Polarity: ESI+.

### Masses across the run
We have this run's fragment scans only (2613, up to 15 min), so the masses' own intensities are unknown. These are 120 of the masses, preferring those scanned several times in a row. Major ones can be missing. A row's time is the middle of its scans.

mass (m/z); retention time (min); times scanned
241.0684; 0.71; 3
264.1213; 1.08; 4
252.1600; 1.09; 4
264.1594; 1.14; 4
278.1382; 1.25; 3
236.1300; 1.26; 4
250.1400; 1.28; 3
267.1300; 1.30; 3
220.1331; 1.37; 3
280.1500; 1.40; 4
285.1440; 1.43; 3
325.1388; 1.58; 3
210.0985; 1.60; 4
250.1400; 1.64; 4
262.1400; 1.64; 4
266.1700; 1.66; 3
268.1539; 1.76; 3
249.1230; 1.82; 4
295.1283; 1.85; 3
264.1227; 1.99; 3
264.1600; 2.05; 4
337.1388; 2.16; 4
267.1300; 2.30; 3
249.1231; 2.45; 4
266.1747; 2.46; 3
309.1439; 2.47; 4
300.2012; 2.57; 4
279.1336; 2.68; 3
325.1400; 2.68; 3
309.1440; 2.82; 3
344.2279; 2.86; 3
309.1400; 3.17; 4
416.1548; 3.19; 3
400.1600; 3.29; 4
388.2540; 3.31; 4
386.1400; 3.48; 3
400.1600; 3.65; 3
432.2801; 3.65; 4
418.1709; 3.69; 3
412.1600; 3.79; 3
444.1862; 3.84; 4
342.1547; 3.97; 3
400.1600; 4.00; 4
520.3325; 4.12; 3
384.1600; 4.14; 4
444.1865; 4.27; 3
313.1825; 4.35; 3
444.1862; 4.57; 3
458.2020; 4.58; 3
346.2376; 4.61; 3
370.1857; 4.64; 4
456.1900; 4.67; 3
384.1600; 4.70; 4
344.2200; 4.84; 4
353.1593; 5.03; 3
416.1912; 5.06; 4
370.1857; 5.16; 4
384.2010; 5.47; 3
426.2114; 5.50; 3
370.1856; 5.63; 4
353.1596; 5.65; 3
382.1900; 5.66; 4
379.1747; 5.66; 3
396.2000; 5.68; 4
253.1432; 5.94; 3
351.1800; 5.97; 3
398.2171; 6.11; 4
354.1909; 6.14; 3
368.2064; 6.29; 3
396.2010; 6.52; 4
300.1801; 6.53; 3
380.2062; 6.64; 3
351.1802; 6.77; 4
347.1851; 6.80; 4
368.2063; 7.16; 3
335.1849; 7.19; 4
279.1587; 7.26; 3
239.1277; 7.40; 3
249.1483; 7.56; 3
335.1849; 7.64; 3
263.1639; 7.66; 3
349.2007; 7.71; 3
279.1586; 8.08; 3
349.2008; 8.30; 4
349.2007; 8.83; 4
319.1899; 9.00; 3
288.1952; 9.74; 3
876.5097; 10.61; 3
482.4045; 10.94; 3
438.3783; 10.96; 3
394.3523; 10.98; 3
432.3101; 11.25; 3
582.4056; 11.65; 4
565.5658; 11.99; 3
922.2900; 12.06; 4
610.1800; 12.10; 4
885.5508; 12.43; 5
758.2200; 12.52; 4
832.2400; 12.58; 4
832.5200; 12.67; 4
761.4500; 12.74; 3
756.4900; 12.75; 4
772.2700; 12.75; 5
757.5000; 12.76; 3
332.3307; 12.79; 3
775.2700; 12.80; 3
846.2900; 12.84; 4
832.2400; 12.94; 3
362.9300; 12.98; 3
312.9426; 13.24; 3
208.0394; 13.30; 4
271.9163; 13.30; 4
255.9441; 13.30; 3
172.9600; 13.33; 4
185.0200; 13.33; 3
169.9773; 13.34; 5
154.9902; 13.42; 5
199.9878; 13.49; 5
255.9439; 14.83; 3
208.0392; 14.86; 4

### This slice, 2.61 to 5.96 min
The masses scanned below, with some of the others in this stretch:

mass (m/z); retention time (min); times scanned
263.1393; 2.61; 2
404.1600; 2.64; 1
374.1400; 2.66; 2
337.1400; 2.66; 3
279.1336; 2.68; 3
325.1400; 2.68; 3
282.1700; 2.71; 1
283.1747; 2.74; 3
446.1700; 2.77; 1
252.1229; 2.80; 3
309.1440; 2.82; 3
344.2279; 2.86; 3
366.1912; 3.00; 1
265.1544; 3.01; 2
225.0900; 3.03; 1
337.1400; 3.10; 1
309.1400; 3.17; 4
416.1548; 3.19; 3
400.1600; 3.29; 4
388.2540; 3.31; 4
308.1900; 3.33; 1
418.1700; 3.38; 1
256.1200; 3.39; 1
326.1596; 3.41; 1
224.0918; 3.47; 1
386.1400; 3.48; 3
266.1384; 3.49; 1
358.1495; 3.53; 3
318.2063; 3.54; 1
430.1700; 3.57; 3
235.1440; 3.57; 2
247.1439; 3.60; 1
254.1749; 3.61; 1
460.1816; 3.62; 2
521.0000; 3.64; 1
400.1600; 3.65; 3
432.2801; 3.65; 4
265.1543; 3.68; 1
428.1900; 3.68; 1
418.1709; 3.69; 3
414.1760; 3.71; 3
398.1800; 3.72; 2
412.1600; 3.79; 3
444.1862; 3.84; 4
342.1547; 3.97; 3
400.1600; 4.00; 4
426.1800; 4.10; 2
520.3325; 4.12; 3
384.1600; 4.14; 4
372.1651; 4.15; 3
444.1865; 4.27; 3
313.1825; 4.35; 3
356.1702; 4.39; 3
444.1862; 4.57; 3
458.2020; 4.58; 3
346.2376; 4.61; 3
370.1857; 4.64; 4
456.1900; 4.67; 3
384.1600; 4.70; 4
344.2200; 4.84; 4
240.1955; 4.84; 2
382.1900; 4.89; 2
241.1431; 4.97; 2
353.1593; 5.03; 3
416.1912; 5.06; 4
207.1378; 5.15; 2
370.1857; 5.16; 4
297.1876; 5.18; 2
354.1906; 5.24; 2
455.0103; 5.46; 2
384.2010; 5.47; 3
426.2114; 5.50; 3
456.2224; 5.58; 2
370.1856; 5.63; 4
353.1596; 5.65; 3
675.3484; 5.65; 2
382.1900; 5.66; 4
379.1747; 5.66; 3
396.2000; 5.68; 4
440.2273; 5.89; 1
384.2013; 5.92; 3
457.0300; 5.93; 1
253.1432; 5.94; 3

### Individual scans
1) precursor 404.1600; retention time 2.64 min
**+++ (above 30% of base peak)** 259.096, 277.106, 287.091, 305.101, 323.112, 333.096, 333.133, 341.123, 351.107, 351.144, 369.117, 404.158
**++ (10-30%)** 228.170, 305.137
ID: Likely metal adduct ion.

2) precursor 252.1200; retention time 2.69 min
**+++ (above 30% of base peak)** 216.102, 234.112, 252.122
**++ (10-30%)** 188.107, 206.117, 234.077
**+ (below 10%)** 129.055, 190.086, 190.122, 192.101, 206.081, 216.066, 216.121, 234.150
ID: Likely formula C13H17NO4 ([M+H]+, ion C13H18NO4+).
Peak formulas, by exact mass: m/z 252.122 C13H18NO4+ (precursor); m/z 234.112 C13H16NO3+ (H2O lost); m/z 216.102 C13H14NO2+ (2 H2O lost); m/z 206.117 C12H16NO2+ (CH2O2 lost); m/z 206.081 C11H12NO3+ (C2H6O lost); m/z 192.101 C11H14NO2+ (C2H4O2 lost); m/z 190.122 C12H16NO+ (CH2O3 lost); m/z 190.086 C11H12NO2+ (C2H6O2 lost); m/z 188.107 C12H14NO+ (CH2O2 + H2O lost); m/z 129.055 C6H9O3+

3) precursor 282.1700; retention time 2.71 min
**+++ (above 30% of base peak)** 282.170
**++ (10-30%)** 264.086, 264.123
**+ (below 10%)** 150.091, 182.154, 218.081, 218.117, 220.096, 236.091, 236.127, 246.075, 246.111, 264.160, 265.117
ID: Likely formula C15H23NO4 ([M+H]+, ion C15H24NO4+).

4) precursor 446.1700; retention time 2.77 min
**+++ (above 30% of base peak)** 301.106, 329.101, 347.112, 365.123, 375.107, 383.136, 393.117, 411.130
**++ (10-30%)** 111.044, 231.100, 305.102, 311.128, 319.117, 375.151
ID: Fragments with one fitting formula: 111.044 C6H7O2+. Formula: undetermined. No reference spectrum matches.

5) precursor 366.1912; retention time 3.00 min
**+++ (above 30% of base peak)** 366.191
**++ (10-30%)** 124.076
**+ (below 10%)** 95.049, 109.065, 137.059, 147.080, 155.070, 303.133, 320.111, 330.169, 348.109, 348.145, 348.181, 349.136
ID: Mass differences fit H2O to 348.181, 2 H2O to 330.169. Ranked ion formulas (unconfirmed): C19H28NO6+, score 0.85. The first would be C19H27NO6 as [M+H]+. Assuming C19H28NO6+: assigned product ions: 348.181 C19H26NO5+, 330.169 C19H24NO4+, 155.070 C8H11O3+, 147.080 C10H11O+, 137.059 C8H9O2+, 124.076 C7H10NO+, 109.065 C7H9O+, 95.049 C6H7O+. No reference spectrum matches.

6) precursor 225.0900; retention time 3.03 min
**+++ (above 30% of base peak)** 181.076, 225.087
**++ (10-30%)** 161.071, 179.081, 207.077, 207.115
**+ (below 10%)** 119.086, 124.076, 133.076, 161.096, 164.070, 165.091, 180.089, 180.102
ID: Fragments with one fitting formula: 133.076 C8H9N2+, 119.086 C9H11+. Formula: undetermined. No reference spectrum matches.

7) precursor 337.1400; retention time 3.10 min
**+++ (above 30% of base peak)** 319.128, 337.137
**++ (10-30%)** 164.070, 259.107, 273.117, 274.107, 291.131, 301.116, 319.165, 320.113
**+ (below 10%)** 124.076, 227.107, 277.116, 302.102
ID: Mass differences fit NH3 to 320.113, H2O + NH3 to 302.102. Fragments with one fitting formula: 124.076 C7H10NO+. Formula: undetermined. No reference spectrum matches.

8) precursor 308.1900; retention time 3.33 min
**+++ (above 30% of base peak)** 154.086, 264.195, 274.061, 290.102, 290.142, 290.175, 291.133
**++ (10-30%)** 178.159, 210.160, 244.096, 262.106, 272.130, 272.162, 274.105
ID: Formula: undetermined. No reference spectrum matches.

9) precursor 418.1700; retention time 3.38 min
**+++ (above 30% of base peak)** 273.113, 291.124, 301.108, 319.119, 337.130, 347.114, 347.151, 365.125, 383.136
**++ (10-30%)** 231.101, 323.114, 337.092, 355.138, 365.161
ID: The ion is C18H28NO10+. A better scan would help confirm this.

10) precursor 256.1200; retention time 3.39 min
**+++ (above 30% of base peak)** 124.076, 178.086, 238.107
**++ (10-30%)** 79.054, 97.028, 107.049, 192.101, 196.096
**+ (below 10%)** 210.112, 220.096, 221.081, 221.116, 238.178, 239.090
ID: Fragments with one fitting formula: 124.076 C7H10NO+, 107.049 C7H7O+, 79.054 C6H7+. Formula: undetermined. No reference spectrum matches.

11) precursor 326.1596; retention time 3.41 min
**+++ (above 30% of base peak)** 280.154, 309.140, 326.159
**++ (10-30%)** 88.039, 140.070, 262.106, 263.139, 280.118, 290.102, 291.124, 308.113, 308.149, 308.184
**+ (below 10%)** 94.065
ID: Likely formula C16H23NO6 ([M+H]+, ion C16H24NO6+).
Peak formulas, by exact mass: m/z 326.159 C16H24NO6+ (precursor); m/z 308.149 C16H22NO5+ (H2O lost); m/z 280.154 C15H22NO4+ (CH2O2 lost); m/z 262.106 C14H16NO4+; m/z 140.070 C7H10NO2+; m/z 94.065 C6H8N+; m/z 88.039 C3H6NO2+

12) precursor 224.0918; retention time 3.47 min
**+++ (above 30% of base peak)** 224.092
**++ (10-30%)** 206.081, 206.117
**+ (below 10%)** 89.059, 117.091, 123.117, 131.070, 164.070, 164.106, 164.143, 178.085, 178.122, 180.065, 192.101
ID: Likely formula C11H13NO4 ([M+H]+, ion C11H14NO4+).

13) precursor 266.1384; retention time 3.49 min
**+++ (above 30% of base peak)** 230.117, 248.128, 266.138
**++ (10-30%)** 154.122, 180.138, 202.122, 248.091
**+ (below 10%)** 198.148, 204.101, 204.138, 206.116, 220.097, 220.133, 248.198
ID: The ion is C14H20NO4+.
Peak formulas, by exact mass: m/z 266.138 C14H20NO4+ (precursor); m/z 248.128 C14H18NO3+ (H2O lost); m/z 230.117 C14H16NO2+ (2 H2O lost); m/z 220.133 C13H18NO2+ (CH2O2 lost); m/z 220.097 C12H14NO3+ (C2H6O lost); m/z 206.116 C12H16NO2+ (C2H4O2 lost); m/z 204.138 C13H18NO+ (CH2O3 lost); m/z 204.101 C12H14NO2+ (C2H6O2 lost); m/z 202.122 C13H16NO+ (CH2O2 + H2O lost); m/z 180.138 C11H18NO+ (C3H2O3 lost); m/z 154.122 C9H16NO+

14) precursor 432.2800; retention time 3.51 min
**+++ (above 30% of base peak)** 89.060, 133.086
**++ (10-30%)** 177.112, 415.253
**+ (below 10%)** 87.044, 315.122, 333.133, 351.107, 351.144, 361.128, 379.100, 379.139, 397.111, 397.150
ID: Ion formula probably C18H42NO10+. A better scan would help confirm this.
Peak formulas, by exact mass: m/z 415.253 C18H39O10+ (NH3 lost); m/z 177.112 C8H17O4+; m/z 89.060 C4H9O2+; m/z 87.044 C4H7O2+

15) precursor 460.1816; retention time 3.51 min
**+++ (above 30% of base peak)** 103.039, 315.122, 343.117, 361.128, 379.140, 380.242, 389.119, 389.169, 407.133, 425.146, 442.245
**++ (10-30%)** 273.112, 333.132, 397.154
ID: The ion is C20H30NO11+.
Peak formulas, by exact mass: m/z 407.133 C20H23O9+ (2 H2O + NH3 lost); m/z 361.128 C19H21O7+; m/z 343.117 C19H19O6+; m/z 333.132 C18H21O6+; m/z 315.122 C18H19O5+; m/z 103.039 C4H7O3+

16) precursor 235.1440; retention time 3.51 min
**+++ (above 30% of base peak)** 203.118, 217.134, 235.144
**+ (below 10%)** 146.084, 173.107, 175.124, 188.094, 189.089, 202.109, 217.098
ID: Likely formula C13H18N2O2 ([M+H]+, ion C13H19N2O2+).
Peak formulas, by exact mass: m/z 235.144 C13H19N2O2+ (precursor); m/z 217.134 C13H17N2O+ (H2O lost); m/z 203.118 C12H15N2O+ (CH4O lost)

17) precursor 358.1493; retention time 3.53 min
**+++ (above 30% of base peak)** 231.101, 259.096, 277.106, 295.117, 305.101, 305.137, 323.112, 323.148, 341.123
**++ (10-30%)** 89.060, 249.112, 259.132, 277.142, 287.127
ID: The ion is C16H24NO8+.
Peak formulas, by exact mass: m/z 341.123 C16H21O8+ (NH3 lost); m/z 323.112 C16H19O7+ (H2O + NH3 lost); m/z 305.101 C16H17O6+ (2 H2O + NH3 lost); m/z 295.117 C15H19O6+ (CH5NO2 lost); m/z 277.106 C15H17O5+; m/z 259.096 C15H15O4+; m/z 249.112 C14H17O4+; m/z 231.101 C14H15O3+; m/z 89.060 C4H9O2+

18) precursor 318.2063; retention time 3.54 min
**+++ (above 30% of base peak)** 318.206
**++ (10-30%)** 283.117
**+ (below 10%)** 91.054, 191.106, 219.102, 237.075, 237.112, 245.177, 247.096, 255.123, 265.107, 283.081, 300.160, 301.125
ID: Fragments with one fitting formula: 91.054 C7H7+. Possible markers: 91.054 (benzyl or tropylium). Formula: undetermined. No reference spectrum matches.

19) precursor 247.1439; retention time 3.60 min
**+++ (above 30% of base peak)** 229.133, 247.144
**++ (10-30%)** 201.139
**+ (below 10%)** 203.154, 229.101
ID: The ion is C14H19N2O2+.
Peak formulas, by exact mass: m/z 247.144 C14H19N2O2+ (precursor); m/z 229.133 C14H17N2O+ (H2O lost); m/z 203.154 C13H19N2+ (CO2 lost); m/z 201.139 C13H17N2+ (CH2O2 lost)

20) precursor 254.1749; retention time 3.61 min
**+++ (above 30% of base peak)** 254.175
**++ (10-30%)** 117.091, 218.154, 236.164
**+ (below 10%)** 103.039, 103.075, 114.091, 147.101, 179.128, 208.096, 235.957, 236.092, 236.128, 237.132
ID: Likely formula C14H23NO3 ([M+H]+, ion C14H24NO3+).
Candidates for C14H23NO3 [M+H]+, with the chance of each: 18% Laricinin A, CC(C)CC1NC(=O)C(C2C=CCC(C)O2)C1O; 82% something else
Peak formulas, by exact mass: m/z 254.175 C14H24NO3+ (precursor); m/z 236.164 C14H22NO2+ (H2O lost); m/z 218.154 C14H20NO+ (2 H2O lost); m/z 147.101 C7H15O3+; m/z 117.091 C6H13O2+; m/z 114.091 C6H12NO+; m/z 103.075 C5H11O2+; m/z 103.039 C4H7O3+

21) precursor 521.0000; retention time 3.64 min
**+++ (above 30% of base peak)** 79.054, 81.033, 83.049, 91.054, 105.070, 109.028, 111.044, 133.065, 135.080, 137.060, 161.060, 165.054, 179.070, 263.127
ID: Fragments with one fitting formula: 137.060 C8H9O2+, 135.080 C9H11O+, 111.044 C6H7O2+, 109.028 C6H5O2+, 105.070 C8H9+, 91.054 C7H7+, 83.049 C5H7O+, 81.033 C5H5O+, 79.054 C6H7+. Possible markers: 91.054 (benzyl or tropylium). Formula: undetermined. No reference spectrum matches.

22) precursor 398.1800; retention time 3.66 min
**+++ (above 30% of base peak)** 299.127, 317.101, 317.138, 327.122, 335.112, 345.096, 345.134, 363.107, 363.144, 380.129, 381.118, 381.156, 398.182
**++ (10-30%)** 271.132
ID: Likely formula C19H24O8 ([M+NH4]+, ion C19H28NO8+).
Peak formulas, by exact mass: m/z 398.182 C19H28NO8+ (precursor); m/z 363.144 C19H23O7+ (H2O + NH3 lost); m/z 345.134 C19H21O6+ (2 H2O + NH3 lost); m/z 335.112 C17H19O7+; m/z 327.122 C19H19O5+; m/z 317.138 C18H21O5+; m/z 317.101 C17H17O6+; m/z 299.127 C18H19O4+; m/z 271.132 C17H19O3+

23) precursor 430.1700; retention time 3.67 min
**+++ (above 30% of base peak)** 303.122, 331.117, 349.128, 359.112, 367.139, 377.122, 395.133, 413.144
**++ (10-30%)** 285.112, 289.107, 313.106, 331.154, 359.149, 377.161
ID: Likely formula C19H24O10 ([M+NH4]+, ion C19H28NO10+).
Peak formulas, by exact mass: m/z 413.144 C19H25O10+ (NH3 lost); m/z 395.133 C19H23O9+ (H2O + NH3 lost); m/z 377.122 C19H21O8+ (2 H2O + NH3 lost); m/z 367.139 C18H23O8+ (CH5NO2 lost); m/z 359.112 C19H19O7+; m/z 349.128 C18H21O7+; m/z 331.117 C18H19O6+; m/z 313.106 C18H17O5+; m/z 303.122 C17H19O5+; m/z 289.107 C16H17O5+; m/z 285.112 C17H17O4+

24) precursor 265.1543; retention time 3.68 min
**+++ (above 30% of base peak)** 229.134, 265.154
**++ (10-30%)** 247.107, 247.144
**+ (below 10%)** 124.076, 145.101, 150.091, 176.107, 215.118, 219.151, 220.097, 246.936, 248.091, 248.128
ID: The ion is C14H21N2O3+.
Peak formulas, by exact mass: m/z 265.154 C14H21N2O3+ (precursor); m/z 248.128 C14H18NO3+ (NH3 lost); m/z 247.144 C14H19N2O2+ (H2O lost); m/z 229.134 C14H17N2O+ (2 H2O lost); m/z 220.097 C12H14NO3+ (C2H7N lost); m/z 215.118 C13H15N2O+; m/z 176.107 C11H14NO+ (C3H7NO2 lost); m/z 150.091 C9H12NO+; m/z 124.076 C7H10NO+

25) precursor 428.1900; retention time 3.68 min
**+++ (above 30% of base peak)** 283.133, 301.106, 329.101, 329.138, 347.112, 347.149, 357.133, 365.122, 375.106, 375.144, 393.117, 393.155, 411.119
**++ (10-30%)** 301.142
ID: Likely formula C20H26O9 ([M+NH4]+, ion C20H30NO9+).
Peak formulas, by exact mass: m/z 375.144 C20H23O7+ (2 H2O + NH3 lost); m/z 365.122 C18H21O8+; m/z 357.133 C20H21O6+; m/z 347.149 C19H23O6+; m/z 347.112 C18H19O7+; m/z 329.138 C19H21O5+; m/z 329.101 C18H17O6+; m/z 301.142 C18H21O4+; m/z 301.106 C17H17O5+; m/z 283.133 C18H19O3+

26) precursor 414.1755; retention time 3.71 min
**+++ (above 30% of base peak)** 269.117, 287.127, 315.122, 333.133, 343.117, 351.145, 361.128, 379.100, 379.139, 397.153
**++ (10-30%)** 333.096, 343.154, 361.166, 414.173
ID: Likely formula C19H24O9 ([M+NH4]+, ion C19H28NO9+).
Peak formulas, by exact mass: m/z 414.173 C19H28NO9+ (precursor); m/z 379.139 C19H23O8+ (H2O + NH3 lost); m/z 361.128 C19H21O7+ (2 H2O + NH3 lost); m/z 343.117 C19H19O6+; m/z 333.133 C18H21O6+; m/z 333.096 C17H17O7+; m/z 315.122 C18H19O5+; m/z 287.127 C17H19O4+; m/z 269.117 C17H17O3+

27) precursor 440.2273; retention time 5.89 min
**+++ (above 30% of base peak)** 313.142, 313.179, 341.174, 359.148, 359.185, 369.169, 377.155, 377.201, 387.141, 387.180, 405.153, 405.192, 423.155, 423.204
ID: Likely formula C22H30O8 ([M+NH4]+, ion C22H34NO8+).
Peak formulas, by exact mass: m/z 387.180 C22H27O6+ (2 H2O + NH3 lost); m/z 369.169 C22H25O5+; m/z 359.185 C21H27O5+; m/z 359.148 C20H23O6+; m/z 341.174 C21H25O4+; m/z 313.179 C20H25O3+; m/z 313.142 C19H21O4+

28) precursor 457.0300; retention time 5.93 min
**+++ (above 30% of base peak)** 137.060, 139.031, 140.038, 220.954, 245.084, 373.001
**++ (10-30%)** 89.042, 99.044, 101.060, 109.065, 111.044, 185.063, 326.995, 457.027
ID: Fragments with one fitting formula: 137.060 C8H9O2+, 111.044 C6H7O2+, 109.065 C7H9O+, 101.060 C5H9O2+, 99.044 C5H7O2+. Formula: undetermined. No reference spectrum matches.

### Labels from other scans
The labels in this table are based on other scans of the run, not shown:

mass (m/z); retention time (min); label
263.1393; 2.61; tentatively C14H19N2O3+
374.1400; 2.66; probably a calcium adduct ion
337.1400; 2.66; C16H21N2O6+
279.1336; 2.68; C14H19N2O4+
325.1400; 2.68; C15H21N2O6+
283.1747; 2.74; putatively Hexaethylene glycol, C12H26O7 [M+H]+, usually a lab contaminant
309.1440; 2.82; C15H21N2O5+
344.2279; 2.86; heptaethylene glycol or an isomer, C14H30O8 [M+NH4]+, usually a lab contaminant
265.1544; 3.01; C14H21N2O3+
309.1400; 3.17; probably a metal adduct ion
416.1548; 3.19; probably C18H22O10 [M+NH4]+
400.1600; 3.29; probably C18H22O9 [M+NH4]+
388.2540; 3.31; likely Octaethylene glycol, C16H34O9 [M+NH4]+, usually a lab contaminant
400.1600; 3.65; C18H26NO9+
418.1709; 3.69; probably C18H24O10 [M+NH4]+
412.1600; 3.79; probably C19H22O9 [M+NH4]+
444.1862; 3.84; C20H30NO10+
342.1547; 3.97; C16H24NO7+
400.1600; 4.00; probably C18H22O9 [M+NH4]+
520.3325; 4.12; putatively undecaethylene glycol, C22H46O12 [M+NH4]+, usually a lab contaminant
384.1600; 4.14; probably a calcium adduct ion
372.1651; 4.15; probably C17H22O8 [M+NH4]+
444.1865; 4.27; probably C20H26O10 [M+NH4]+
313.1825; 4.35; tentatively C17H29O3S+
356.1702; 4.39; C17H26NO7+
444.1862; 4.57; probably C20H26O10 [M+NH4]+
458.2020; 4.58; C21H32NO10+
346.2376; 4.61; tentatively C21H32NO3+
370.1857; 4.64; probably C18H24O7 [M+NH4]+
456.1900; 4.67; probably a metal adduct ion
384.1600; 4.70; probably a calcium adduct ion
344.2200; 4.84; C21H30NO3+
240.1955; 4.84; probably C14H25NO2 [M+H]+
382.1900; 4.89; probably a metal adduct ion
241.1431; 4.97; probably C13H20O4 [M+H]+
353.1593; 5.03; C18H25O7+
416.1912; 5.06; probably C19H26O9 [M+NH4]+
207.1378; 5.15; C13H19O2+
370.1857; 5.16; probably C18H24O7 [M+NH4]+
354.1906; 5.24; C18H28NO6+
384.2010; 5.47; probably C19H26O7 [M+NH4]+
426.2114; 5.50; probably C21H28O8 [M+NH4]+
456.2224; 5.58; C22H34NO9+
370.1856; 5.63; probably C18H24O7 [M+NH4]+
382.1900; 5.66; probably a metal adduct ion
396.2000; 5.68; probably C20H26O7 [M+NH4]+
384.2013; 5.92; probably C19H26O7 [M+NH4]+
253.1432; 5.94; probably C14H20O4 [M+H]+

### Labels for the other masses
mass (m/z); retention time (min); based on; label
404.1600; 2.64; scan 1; probably a metal adduct ion
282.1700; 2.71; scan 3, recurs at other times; probably C15H23NO4 [M+H]+ (perhaps background, or a peak's tail)
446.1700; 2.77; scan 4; unknown
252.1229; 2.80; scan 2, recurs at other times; probably C13H17NO4 [M+H]+ (perhaps background, or a peak's tail)
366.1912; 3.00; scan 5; unknown
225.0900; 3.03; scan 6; unknown
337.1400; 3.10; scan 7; unknown
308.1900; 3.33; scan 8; unknown
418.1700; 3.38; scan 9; probably C18H28NO10+
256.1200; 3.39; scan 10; unknown
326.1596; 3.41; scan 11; probably C16H23NO6 [M+H]+
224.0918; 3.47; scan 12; probably C11H13NO4 [M+H]+
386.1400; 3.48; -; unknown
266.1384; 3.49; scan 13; C14H20NO4+
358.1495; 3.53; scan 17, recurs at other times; C16H24NO8+ (perhaps background, or a peak's tail)
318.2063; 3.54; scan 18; unknown
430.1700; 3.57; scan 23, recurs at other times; probably C19H24O10 [M+NH4]+ (perhaps background, or a peak's tail)
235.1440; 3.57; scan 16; probably C13H18N2O2 [M+H]+
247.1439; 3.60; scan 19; C14H19N2O2+
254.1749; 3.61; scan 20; probably C14H23NO3 [M+H]+
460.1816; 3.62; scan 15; C20H30NO11+
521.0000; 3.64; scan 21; unknown
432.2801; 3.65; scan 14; tentatively C18H42NO10+, in a PEG-type series, so probably a contaminant
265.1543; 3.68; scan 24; C14H21N2O3+
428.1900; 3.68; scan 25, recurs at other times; probably C20H26O9 [M+NH4]+ (perhaps background, or a peak's tail)
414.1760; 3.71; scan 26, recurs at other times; probably C19H24O9 [M+NH4]+ (perhaps background, or a peak's tail)
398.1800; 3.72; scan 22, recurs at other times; probably C19H24O8 [M+NH4]+ (perhaps background, or a peak's tail)
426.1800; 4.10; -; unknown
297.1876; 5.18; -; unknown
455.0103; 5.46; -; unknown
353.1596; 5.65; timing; probably [M+H]+ of the molecule that gives 370.1856 (C18H24O7)
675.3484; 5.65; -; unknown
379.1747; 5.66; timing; probably [M+H]+ of the molecule that gives 396.2000 (C20H26O7)
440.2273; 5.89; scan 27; probably C22H30O8 [M+NH4]+
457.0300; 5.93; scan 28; unknown

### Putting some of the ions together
- At 5.63 min, 2 masses probably come from one molecule, C18H24O7: 370.1856 [M+NH4]+ and 353.1596 [M+H]+.
- At 5.68 min, 2 masses probably come from one molecule, C20H26O7: 396.2000 [M+NH4]+ and 379.1747 [M+H]+.